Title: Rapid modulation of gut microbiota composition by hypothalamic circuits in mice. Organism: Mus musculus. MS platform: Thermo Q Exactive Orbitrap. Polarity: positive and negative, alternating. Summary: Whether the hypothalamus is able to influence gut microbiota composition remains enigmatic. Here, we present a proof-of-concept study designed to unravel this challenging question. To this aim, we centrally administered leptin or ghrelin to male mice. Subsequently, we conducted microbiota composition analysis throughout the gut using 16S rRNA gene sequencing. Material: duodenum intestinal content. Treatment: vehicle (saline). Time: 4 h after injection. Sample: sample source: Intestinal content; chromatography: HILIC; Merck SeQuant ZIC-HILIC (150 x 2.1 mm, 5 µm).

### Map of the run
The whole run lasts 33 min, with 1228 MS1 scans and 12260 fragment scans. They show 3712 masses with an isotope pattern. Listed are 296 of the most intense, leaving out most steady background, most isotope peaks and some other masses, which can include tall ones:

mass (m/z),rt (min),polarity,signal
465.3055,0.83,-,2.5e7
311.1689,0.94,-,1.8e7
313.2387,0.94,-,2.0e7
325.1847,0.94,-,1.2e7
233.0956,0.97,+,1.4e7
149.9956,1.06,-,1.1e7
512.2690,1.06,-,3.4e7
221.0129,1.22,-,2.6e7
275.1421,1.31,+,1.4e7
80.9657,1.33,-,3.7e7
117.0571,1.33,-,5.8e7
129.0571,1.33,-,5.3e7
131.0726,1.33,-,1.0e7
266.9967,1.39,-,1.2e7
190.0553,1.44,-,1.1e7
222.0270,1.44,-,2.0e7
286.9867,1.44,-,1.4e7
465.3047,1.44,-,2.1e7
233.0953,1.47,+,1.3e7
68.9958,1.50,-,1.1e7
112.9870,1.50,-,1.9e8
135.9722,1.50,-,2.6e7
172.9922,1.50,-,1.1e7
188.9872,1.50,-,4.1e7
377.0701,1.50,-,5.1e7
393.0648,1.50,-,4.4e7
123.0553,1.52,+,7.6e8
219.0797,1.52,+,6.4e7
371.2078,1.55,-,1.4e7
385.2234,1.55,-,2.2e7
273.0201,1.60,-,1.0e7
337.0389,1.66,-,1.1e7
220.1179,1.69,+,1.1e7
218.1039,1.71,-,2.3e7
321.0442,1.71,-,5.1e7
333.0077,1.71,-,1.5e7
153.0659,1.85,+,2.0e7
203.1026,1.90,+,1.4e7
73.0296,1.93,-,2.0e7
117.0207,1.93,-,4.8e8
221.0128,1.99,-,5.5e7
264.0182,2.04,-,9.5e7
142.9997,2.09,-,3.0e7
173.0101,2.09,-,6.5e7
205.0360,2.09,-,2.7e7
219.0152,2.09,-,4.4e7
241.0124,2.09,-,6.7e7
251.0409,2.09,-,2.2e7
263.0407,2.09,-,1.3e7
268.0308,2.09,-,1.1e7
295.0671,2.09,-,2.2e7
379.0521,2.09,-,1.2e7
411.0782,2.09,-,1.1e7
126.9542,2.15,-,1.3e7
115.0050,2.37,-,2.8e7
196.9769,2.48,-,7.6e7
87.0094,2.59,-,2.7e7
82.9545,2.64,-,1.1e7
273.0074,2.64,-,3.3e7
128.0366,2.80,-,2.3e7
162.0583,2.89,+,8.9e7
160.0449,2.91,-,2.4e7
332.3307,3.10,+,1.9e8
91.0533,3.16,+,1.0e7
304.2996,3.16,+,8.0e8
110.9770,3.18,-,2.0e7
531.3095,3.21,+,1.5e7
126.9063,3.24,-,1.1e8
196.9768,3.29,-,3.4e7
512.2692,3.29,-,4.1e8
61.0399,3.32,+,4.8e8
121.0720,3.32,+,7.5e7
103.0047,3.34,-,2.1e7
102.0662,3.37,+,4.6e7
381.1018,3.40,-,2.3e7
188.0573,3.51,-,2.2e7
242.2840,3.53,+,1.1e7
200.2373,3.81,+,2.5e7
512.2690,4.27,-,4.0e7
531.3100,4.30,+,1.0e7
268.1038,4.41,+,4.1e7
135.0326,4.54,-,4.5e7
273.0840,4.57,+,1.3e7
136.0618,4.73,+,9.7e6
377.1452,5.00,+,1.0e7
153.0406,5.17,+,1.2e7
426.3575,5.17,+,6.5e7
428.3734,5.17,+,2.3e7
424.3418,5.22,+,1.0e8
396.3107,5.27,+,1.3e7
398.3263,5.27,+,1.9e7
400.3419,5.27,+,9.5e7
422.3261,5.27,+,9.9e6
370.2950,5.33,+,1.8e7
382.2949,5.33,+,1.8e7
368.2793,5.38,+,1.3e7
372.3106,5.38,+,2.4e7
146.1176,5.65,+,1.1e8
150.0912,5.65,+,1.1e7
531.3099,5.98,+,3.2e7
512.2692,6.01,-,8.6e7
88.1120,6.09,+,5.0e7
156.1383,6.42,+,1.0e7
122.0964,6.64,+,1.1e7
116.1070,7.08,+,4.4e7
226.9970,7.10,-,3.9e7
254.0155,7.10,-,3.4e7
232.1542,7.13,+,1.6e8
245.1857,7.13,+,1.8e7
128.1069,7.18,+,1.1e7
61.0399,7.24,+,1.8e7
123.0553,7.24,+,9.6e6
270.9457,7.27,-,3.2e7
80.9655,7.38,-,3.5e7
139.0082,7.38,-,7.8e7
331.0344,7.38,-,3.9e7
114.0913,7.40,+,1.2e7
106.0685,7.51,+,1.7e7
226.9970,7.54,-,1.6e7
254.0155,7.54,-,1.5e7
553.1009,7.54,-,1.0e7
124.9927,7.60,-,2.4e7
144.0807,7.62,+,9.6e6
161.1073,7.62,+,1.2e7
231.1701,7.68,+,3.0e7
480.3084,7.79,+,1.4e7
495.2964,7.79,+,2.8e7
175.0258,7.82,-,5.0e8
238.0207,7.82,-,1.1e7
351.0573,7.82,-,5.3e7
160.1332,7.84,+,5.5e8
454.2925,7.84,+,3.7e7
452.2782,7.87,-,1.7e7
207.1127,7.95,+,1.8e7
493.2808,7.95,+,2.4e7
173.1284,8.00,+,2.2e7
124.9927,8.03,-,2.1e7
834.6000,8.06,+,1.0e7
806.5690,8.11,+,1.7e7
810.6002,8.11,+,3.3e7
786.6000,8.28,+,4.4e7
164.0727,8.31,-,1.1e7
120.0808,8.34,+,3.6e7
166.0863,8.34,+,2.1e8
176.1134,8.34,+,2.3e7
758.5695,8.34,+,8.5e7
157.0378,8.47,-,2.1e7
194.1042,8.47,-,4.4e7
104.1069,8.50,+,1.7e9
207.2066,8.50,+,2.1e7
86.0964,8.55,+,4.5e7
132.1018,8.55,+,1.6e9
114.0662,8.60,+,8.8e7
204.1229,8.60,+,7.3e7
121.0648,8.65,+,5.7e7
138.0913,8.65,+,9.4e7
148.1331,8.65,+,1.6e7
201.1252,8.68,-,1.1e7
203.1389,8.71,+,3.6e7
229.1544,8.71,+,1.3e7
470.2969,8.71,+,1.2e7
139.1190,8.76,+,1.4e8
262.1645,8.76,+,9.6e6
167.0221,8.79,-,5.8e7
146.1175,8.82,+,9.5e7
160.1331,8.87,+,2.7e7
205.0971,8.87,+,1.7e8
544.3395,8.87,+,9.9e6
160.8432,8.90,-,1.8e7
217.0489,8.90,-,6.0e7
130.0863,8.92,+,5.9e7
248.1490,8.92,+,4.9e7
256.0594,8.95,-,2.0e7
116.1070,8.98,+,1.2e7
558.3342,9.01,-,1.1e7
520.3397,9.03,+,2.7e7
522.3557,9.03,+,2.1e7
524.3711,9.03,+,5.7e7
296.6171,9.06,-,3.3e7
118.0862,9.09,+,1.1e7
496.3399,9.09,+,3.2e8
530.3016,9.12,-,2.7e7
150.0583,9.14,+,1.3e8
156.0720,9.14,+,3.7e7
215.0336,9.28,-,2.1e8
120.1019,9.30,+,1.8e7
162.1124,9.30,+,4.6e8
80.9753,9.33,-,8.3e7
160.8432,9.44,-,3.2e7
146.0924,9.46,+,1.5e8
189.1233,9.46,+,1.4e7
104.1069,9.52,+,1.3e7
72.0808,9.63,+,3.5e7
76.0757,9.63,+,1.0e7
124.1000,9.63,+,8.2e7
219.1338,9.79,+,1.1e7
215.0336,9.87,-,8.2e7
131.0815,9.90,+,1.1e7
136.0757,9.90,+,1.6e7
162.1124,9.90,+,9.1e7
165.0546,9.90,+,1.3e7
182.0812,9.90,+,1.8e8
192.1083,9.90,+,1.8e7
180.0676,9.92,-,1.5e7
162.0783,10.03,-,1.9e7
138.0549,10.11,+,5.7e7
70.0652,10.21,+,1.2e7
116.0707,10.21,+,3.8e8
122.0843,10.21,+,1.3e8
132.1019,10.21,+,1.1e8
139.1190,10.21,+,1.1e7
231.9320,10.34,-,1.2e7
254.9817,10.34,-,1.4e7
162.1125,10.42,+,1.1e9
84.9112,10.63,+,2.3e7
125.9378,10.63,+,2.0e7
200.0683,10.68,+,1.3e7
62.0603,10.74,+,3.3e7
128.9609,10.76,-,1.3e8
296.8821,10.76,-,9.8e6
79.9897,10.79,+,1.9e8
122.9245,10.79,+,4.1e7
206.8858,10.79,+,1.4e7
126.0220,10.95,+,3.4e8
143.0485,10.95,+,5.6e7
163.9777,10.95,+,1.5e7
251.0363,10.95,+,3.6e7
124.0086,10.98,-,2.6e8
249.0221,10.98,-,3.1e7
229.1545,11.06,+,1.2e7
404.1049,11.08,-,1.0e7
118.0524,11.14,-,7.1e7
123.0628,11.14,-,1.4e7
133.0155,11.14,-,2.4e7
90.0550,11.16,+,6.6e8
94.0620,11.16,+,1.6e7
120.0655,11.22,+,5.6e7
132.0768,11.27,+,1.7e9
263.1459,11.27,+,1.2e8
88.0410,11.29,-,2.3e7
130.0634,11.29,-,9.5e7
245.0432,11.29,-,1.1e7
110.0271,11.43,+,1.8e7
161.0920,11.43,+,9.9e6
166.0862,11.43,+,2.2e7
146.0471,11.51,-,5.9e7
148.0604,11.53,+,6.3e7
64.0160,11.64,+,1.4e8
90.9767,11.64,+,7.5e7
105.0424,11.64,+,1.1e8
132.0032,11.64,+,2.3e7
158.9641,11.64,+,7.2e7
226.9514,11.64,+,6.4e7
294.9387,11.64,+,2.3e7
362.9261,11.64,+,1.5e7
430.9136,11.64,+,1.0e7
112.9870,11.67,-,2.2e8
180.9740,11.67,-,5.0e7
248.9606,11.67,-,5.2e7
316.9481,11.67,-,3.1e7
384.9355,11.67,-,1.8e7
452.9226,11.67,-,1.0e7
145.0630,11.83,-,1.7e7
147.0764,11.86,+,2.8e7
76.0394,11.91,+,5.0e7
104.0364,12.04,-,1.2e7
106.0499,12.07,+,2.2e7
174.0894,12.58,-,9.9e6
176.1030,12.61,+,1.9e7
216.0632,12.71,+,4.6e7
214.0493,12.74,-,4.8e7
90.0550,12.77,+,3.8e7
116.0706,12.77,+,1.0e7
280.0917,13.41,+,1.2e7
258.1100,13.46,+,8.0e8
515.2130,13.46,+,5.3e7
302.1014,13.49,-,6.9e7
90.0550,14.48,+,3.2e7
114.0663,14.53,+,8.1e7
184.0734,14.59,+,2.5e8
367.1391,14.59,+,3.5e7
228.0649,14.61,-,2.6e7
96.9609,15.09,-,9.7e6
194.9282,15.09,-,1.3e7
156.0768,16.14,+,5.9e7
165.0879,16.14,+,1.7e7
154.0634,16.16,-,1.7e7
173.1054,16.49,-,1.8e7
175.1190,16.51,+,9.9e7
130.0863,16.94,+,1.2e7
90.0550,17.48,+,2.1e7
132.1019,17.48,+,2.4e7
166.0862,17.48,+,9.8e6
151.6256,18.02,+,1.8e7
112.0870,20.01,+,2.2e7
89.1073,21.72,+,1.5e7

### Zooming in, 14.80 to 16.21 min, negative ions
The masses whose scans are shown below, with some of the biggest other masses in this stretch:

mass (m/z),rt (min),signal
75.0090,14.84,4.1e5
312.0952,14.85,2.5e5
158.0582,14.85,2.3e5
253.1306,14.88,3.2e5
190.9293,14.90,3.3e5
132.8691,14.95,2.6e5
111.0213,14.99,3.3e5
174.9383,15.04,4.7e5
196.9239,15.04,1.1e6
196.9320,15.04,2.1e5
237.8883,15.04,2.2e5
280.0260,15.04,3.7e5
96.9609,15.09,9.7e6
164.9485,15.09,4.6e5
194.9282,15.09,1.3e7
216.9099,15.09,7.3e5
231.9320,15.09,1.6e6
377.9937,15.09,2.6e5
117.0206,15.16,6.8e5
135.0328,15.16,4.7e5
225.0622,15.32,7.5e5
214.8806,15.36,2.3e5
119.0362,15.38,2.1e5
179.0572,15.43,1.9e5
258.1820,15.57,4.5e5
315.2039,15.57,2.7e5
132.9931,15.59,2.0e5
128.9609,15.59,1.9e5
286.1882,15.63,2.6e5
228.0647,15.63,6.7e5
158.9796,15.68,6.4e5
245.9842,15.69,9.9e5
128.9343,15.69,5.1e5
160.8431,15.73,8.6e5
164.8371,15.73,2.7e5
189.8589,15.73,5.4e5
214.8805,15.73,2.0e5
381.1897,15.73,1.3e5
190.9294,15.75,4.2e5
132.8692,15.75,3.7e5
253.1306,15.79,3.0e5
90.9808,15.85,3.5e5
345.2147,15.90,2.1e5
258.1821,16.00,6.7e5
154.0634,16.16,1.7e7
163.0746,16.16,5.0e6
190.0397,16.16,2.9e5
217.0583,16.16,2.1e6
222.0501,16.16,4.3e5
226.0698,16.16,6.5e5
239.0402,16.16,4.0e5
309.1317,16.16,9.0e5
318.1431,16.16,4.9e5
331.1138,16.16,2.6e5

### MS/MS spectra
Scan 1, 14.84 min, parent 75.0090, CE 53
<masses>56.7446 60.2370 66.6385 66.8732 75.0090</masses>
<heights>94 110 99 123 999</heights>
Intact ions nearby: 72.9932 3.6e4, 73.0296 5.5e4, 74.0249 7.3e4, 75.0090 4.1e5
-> Best ion formula, uncertain: C2H3O3-. Possibly formed in the source.

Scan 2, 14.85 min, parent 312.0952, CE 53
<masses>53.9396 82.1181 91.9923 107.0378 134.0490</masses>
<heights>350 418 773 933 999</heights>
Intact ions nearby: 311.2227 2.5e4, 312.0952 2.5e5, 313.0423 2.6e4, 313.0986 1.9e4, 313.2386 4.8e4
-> Tentatively Adenosine, Nc1ncnc2c1ncn2C1OC(CO)C(O)C1O or a related isomer (C10H13N5O4, [M+HCOO]-). Confidence 0.52.
Peaks: 134.0490 C7H6N2O-•; 107.0378 C6H5NO-•
Structure candidates for C10H13N5O4 [M+HCOO]-, most likely first: Adenosine, Nc1ncnc2c1ncn2C1OC(CO)C(O)C1O, p=0.41; other, p=0.59

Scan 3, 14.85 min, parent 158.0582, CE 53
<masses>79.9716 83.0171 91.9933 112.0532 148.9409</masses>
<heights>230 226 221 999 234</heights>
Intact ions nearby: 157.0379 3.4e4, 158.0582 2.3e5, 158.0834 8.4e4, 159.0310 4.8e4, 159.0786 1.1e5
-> Best ion formula, uncertain: C3H13NO4P-. This scan alone may not settle the call. Confidence 0.68.

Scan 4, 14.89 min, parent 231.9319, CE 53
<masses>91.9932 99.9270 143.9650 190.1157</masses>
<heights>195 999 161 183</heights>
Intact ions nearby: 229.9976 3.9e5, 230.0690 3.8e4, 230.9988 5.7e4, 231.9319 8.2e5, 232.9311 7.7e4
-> Likely inorganic or metal-containing ion. Confidence 0.65.

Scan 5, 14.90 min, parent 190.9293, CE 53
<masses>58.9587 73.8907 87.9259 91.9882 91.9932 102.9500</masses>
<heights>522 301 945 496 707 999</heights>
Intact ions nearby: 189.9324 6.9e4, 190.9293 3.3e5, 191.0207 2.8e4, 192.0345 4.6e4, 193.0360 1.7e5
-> Likely inorganic or metal-containing ion. Confidence 0.80.

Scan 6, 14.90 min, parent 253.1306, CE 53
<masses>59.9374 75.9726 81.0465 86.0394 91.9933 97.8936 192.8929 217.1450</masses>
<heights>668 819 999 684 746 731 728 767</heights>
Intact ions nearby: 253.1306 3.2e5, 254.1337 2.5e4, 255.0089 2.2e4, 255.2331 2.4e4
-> Best ion formula, uncertain: C11H17N4O3-. This scan alone may not settle the call. Much of the strong signal is not assigned to this ion.

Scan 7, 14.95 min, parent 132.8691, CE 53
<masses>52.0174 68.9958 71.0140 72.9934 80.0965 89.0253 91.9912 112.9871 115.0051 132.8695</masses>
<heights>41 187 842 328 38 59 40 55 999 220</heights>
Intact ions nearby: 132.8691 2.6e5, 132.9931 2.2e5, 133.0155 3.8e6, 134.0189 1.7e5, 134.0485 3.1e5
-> Unknown. The spectrum may be mixed.

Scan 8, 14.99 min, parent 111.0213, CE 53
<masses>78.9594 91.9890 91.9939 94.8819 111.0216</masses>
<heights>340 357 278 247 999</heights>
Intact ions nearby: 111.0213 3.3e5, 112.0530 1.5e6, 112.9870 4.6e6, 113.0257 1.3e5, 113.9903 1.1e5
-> Likely inorganic or metal-containing ion. This scan alone may not settle the call. Confidence 0.78.

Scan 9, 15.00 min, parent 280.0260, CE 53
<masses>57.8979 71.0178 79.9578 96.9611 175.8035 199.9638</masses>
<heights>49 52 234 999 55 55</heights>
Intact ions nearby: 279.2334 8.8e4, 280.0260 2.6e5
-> Likely inorganic or metal-containing ion. Confidence 0.65.

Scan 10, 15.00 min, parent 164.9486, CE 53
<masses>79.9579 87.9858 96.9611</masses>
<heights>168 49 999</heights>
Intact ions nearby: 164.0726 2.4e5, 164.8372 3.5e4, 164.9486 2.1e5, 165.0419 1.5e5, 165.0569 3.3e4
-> Likely inorganic or metal-containing ion. This scan alone may not settle the call. Confidence 0.78. The spectrum may be mixed.

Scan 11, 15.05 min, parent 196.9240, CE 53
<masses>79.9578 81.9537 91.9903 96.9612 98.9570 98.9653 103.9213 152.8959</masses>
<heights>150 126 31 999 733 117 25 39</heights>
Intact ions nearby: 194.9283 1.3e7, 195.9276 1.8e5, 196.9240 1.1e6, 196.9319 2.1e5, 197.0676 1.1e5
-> Likely inorganic or metal-containing ion. Confidence 0.80.

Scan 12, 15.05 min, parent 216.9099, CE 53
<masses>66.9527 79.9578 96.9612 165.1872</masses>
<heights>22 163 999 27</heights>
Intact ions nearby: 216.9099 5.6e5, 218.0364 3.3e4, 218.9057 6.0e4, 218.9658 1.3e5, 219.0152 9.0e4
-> Likely inorganic or metal-containing ion. Confidence 0.65.

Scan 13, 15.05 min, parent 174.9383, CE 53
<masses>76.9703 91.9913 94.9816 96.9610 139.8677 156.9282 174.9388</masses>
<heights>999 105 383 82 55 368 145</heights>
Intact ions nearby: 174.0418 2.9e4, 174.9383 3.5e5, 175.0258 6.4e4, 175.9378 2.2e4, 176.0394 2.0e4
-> Likely inorganic or metal-containing ion. Confidence 0.80.

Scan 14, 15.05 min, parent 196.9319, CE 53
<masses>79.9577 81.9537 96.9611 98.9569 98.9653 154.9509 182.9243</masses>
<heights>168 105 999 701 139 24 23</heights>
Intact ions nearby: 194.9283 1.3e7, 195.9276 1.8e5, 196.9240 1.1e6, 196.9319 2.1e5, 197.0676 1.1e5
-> Likely inorganic or metal-containing ion. Confidence 0.80. The spectrum may be mixed.

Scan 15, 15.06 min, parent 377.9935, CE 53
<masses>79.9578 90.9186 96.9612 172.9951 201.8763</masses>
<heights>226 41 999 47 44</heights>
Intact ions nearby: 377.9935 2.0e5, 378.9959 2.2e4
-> Likely inorganic or metal-containing ion. Confidence 0.65.

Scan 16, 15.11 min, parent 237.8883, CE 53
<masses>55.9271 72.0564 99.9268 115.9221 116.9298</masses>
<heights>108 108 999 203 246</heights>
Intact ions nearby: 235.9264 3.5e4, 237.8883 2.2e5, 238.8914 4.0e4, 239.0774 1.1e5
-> Likely inorganic or metal-containing ion. Confidence 0.80.

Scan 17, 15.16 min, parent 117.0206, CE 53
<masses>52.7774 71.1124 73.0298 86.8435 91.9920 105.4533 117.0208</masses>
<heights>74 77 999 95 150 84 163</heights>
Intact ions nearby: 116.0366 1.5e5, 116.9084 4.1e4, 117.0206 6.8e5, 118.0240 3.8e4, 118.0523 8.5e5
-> Best ion formula, uncertain: C5HN4-. Another ion of the same compound would help confirm this.

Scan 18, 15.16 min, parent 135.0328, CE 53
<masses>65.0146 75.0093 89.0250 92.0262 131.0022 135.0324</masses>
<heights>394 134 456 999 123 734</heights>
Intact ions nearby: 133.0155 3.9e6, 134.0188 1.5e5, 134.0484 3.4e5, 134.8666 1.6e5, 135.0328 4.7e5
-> Precursor loses HNCO to 92.0262.

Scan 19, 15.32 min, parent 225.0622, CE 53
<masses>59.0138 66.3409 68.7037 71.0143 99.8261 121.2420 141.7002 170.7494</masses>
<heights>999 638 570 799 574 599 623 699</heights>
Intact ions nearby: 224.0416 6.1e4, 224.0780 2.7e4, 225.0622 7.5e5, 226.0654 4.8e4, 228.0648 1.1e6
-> Best ion formula, uncertain: C7H13O8-. Much of the strong signal is not assigned to this ion.

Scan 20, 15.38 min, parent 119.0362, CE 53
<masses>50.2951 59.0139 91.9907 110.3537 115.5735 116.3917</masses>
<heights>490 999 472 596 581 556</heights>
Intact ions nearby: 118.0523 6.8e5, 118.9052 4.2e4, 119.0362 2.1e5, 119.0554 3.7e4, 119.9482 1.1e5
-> Best ion formula, uncertain: C5H3N4-. This scan alone may not settle the call. Much of the strong signal is not assigned to this ion.

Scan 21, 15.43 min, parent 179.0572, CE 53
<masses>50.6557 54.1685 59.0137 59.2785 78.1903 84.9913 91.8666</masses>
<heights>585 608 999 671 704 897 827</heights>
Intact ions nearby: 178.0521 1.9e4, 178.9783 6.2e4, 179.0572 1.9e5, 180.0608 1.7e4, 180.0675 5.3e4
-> Best ion formula, uncertain: C7H7N4O2-. Much of the strong signal is not assigned to this ion.

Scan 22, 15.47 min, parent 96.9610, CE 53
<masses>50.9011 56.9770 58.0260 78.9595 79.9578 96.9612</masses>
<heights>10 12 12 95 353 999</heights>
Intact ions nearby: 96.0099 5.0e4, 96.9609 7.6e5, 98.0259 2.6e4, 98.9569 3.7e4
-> Likely inorganic or metal-containing ion. Confidence 0.65.

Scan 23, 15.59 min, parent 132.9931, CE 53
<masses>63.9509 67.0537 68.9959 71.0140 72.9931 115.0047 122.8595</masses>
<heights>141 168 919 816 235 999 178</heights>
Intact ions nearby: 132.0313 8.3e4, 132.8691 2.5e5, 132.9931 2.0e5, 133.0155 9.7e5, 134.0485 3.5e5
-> Low-mass fragments fit 71.0140 C3H3O2-. The spectrum may be mixed.

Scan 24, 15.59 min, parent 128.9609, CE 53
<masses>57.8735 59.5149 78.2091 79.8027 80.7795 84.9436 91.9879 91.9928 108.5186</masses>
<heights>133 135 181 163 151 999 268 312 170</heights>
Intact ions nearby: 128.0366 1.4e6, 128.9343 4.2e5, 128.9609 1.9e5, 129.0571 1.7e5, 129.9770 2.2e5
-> Likely inorganic or metal-containing ion. This scan alone may not settle the call. Confidence 0.78. The spectrum may be mixed.

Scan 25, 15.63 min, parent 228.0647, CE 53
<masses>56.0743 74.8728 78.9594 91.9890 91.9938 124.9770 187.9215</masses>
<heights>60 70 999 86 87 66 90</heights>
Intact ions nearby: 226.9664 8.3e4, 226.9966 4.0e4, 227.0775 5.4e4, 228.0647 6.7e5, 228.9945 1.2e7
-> Candidate ion formulas, none certain: C6H15NO6P-, score 0.14.

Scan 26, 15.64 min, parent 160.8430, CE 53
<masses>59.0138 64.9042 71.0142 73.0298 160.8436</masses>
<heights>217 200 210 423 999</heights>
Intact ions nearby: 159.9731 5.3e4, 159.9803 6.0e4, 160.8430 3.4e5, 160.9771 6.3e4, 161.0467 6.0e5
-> Likely inorganic or metal-containing ion. This scan alone may not settle the call. Confidence 0.78. The spectrum may be mixed.

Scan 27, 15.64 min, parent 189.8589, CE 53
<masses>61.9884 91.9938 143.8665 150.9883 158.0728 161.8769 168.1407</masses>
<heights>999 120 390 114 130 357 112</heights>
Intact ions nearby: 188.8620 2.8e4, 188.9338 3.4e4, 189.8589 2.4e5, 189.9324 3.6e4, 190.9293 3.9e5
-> Likely inorganic or metal-containing ion. This scan alone may not settle the call. Confidence 0.78.

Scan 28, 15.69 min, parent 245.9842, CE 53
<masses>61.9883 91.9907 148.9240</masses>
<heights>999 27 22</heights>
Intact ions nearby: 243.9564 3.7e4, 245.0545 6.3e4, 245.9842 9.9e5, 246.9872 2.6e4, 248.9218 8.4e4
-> Candidate ion formulas, none certain: C4H9NO7PS-, score 0.34.

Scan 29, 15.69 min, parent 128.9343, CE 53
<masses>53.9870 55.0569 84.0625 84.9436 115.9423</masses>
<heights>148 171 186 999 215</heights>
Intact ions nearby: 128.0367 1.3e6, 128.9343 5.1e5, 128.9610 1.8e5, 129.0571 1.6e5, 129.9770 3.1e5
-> Likely inorganic or metal-containing ion. Confidence 0.65.

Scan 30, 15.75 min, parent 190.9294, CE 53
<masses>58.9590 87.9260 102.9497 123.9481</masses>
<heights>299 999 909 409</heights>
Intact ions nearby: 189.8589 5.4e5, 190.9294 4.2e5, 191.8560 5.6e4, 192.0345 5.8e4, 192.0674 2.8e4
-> Likely inorganic or metal-containing ion. Confidence 0.80.

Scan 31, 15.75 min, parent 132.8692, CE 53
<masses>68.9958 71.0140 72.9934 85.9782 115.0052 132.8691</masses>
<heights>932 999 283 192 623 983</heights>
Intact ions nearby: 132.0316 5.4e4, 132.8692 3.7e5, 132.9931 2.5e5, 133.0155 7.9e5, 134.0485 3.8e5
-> No annotation. The spectrum may be mixed.

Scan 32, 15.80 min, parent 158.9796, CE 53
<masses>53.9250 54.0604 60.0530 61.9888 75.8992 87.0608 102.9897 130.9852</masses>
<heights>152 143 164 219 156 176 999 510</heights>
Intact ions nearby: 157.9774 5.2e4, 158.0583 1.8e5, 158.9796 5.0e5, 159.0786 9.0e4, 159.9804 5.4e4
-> Reads as magnesium adduct ion (MgC3H3O6-). Confidence 0.68.

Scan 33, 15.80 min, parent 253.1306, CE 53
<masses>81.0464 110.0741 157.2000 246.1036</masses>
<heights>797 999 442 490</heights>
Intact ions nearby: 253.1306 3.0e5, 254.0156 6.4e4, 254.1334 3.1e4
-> Ion C11H17N4O3-, likely [M-H]- of C11H18N4O3; structure open. Confidence 0.72.
Peaks: 81.0464 C4H5N2- (loss of C7H12N2O3)
Structure candidates for C11H18N4O3 [M-H]-, most likely first: NCCCCC(=O)NC(Cc1cnc[nH]1)C(=O)O (in silico), p=0.10; valylhistidine, CC(C)C(N)C(=O)NC(Cc1cnc[nH]1)C(=O)O, p=0.06; CCNCCC(=O)NC(Cc1cnc[nH]1)C(=O)O, p=0.04; other, p=0.80

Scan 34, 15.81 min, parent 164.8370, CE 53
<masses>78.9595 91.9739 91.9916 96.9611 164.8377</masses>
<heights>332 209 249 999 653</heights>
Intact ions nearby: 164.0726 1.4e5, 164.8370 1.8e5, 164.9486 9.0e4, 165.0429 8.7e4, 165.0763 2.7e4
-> Likely inorganic or metal-containing ion. Confidence 0.65. The spectrum may be mixed.

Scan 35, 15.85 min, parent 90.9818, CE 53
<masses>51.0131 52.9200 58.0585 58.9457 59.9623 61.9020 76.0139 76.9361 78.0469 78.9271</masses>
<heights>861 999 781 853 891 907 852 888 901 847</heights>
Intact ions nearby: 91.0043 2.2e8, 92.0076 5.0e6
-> Likely inorganic or metal-containing ion. Confidence 0.65. The spectrum may be mixed.

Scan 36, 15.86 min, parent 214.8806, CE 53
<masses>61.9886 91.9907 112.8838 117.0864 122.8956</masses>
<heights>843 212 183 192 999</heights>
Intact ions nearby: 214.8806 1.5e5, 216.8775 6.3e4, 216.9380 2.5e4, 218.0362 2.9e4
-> Likely inorganic or metal-containing ion. This scan alone may not settle the call. Confidence 0.76.

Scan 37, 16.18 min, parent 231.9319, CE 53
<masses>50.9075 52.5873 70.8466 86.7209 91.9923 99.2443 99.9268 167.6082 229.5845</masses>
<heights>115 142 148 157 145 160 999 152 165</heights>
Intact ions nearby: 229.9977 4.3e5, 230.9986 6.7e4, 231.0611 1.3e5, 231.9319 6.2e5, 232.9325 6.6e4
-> Likely inorganic or metal-containing ion. This scan alone may not settle the call. Confidence 0.78.

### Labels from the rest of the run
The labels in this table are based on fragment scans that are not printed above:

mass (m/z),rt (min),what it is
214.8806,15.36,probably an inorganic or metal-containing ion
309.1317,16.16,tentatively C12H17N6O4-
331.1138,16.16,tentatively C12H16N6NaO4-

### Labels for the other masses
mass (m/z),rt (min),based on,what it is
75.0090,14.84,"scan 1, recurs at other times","tentatively C2H3O3- (perhaps background, or a peak's tail)"
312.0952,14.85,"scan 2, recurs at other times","tentatively Adenosine or an isomer, C10H13N5O4 [M+HCOO]- (perhaps background, or a peak's tail)"
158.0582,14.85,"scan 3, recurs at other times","tentatively C3H13NO4P- (perhaps background, or a peak's tail)"
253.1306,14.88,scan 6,tentatively C11H17N4O3- (the spectrum may be mixed)
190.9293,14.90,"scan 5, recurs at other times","probably an inorganic or metal-containing ion (perhaps background, or a peak's tail)"
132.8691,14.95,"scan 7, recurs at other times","unlabelled (perhaps background, or a peak's tail)"
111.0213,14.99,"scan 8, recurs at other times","probably an inorganic or metal-containing ion (perhaps background, or a peak's tail)"
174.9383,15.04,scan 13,probably an inorganic or metal-containing ion
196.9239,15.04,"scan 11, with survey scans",probably an isotope peak of 194.9282
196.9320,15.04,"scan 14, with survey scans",probably an isotope peak of 194.9282
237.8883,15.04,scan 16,probably an inorganic or metal-containing ion
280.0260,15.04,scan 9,probably an inorganic or metal-containing ion
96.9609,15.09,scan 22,probably an inorganic or metal-containing ion
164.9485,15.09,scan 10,probably an inorganic or metal-containing ion
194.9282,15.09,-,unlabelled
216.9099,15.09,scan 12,probably an inorganic or metal-containing ion
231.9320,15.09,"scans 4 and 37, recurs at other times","probably an inorganic or metal-containing ion (perhaps background, or a peak's tail)"
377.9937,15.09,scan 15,probably an inorganic or metal-containing ion
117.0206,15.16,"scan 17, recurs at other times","tentatively C5HN4- (perhaps background, or a peak's tail)"
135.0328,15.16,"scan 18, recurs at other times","unlabelled (perhaps background, or a peak's tail)"
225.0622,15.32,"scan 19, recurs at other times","tentatively C7H13O8- (the spectrum may be mixed) (perhaps background, or a peak's tail)"
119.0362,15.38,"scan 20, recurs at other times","tentatively C5H3N4- (the spectrum may be mixed) (perhaps background, or a peak's tail)"
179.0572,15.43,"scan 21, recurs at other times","tentatively C7H7N4O2- (the spectrum may be mixed) (perhaps background, or a peak's tail)"
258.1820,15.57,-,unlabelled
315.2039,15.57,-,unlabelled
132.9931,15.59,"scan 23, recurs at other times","unlabelled (perhaps background, or a peak's tail)"
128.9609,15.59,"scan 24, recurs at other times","probably an inorganic or metal-containing ion (perhaps background, or a peak's tail)"
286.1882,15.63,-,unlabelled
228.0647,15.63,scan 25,unlabelled
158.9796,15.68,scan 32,probably a magnesium adduct ion
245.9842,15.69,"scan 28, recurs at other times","unlabelled (perhaps background, or a peak's tail)"
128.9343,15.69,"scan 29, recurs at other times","probably an inorganic or metal-containing ion (perhaps background, or a peak's tail)"
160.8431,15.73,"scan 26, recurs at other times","probably an inorganic or metal-containing ion (perhaps background, or a peak's tail)"
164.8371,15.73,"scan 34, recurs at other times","probably an inorganic or metal-containing ion (perhaps background, or a peak's tail)"
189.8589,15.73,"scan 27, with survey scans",probably an isotope peak of 187.8618
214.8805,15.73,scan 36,probably an inorganic or metal-containing ion
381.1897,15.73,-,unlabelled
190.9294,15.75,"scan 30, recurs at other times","probably an inorganic or metal-containing ion (perhaps background, or a peak's tail)"
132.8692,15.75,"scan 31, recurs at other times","unlabelled (perhaps background, or a peak's tail)"
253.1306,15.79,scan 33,probably C11H18N4O3 [M-H]-
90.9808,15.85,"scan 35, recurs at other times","probably an inorganic or metal-containing ion (perhaps background, or a peak's tail)"
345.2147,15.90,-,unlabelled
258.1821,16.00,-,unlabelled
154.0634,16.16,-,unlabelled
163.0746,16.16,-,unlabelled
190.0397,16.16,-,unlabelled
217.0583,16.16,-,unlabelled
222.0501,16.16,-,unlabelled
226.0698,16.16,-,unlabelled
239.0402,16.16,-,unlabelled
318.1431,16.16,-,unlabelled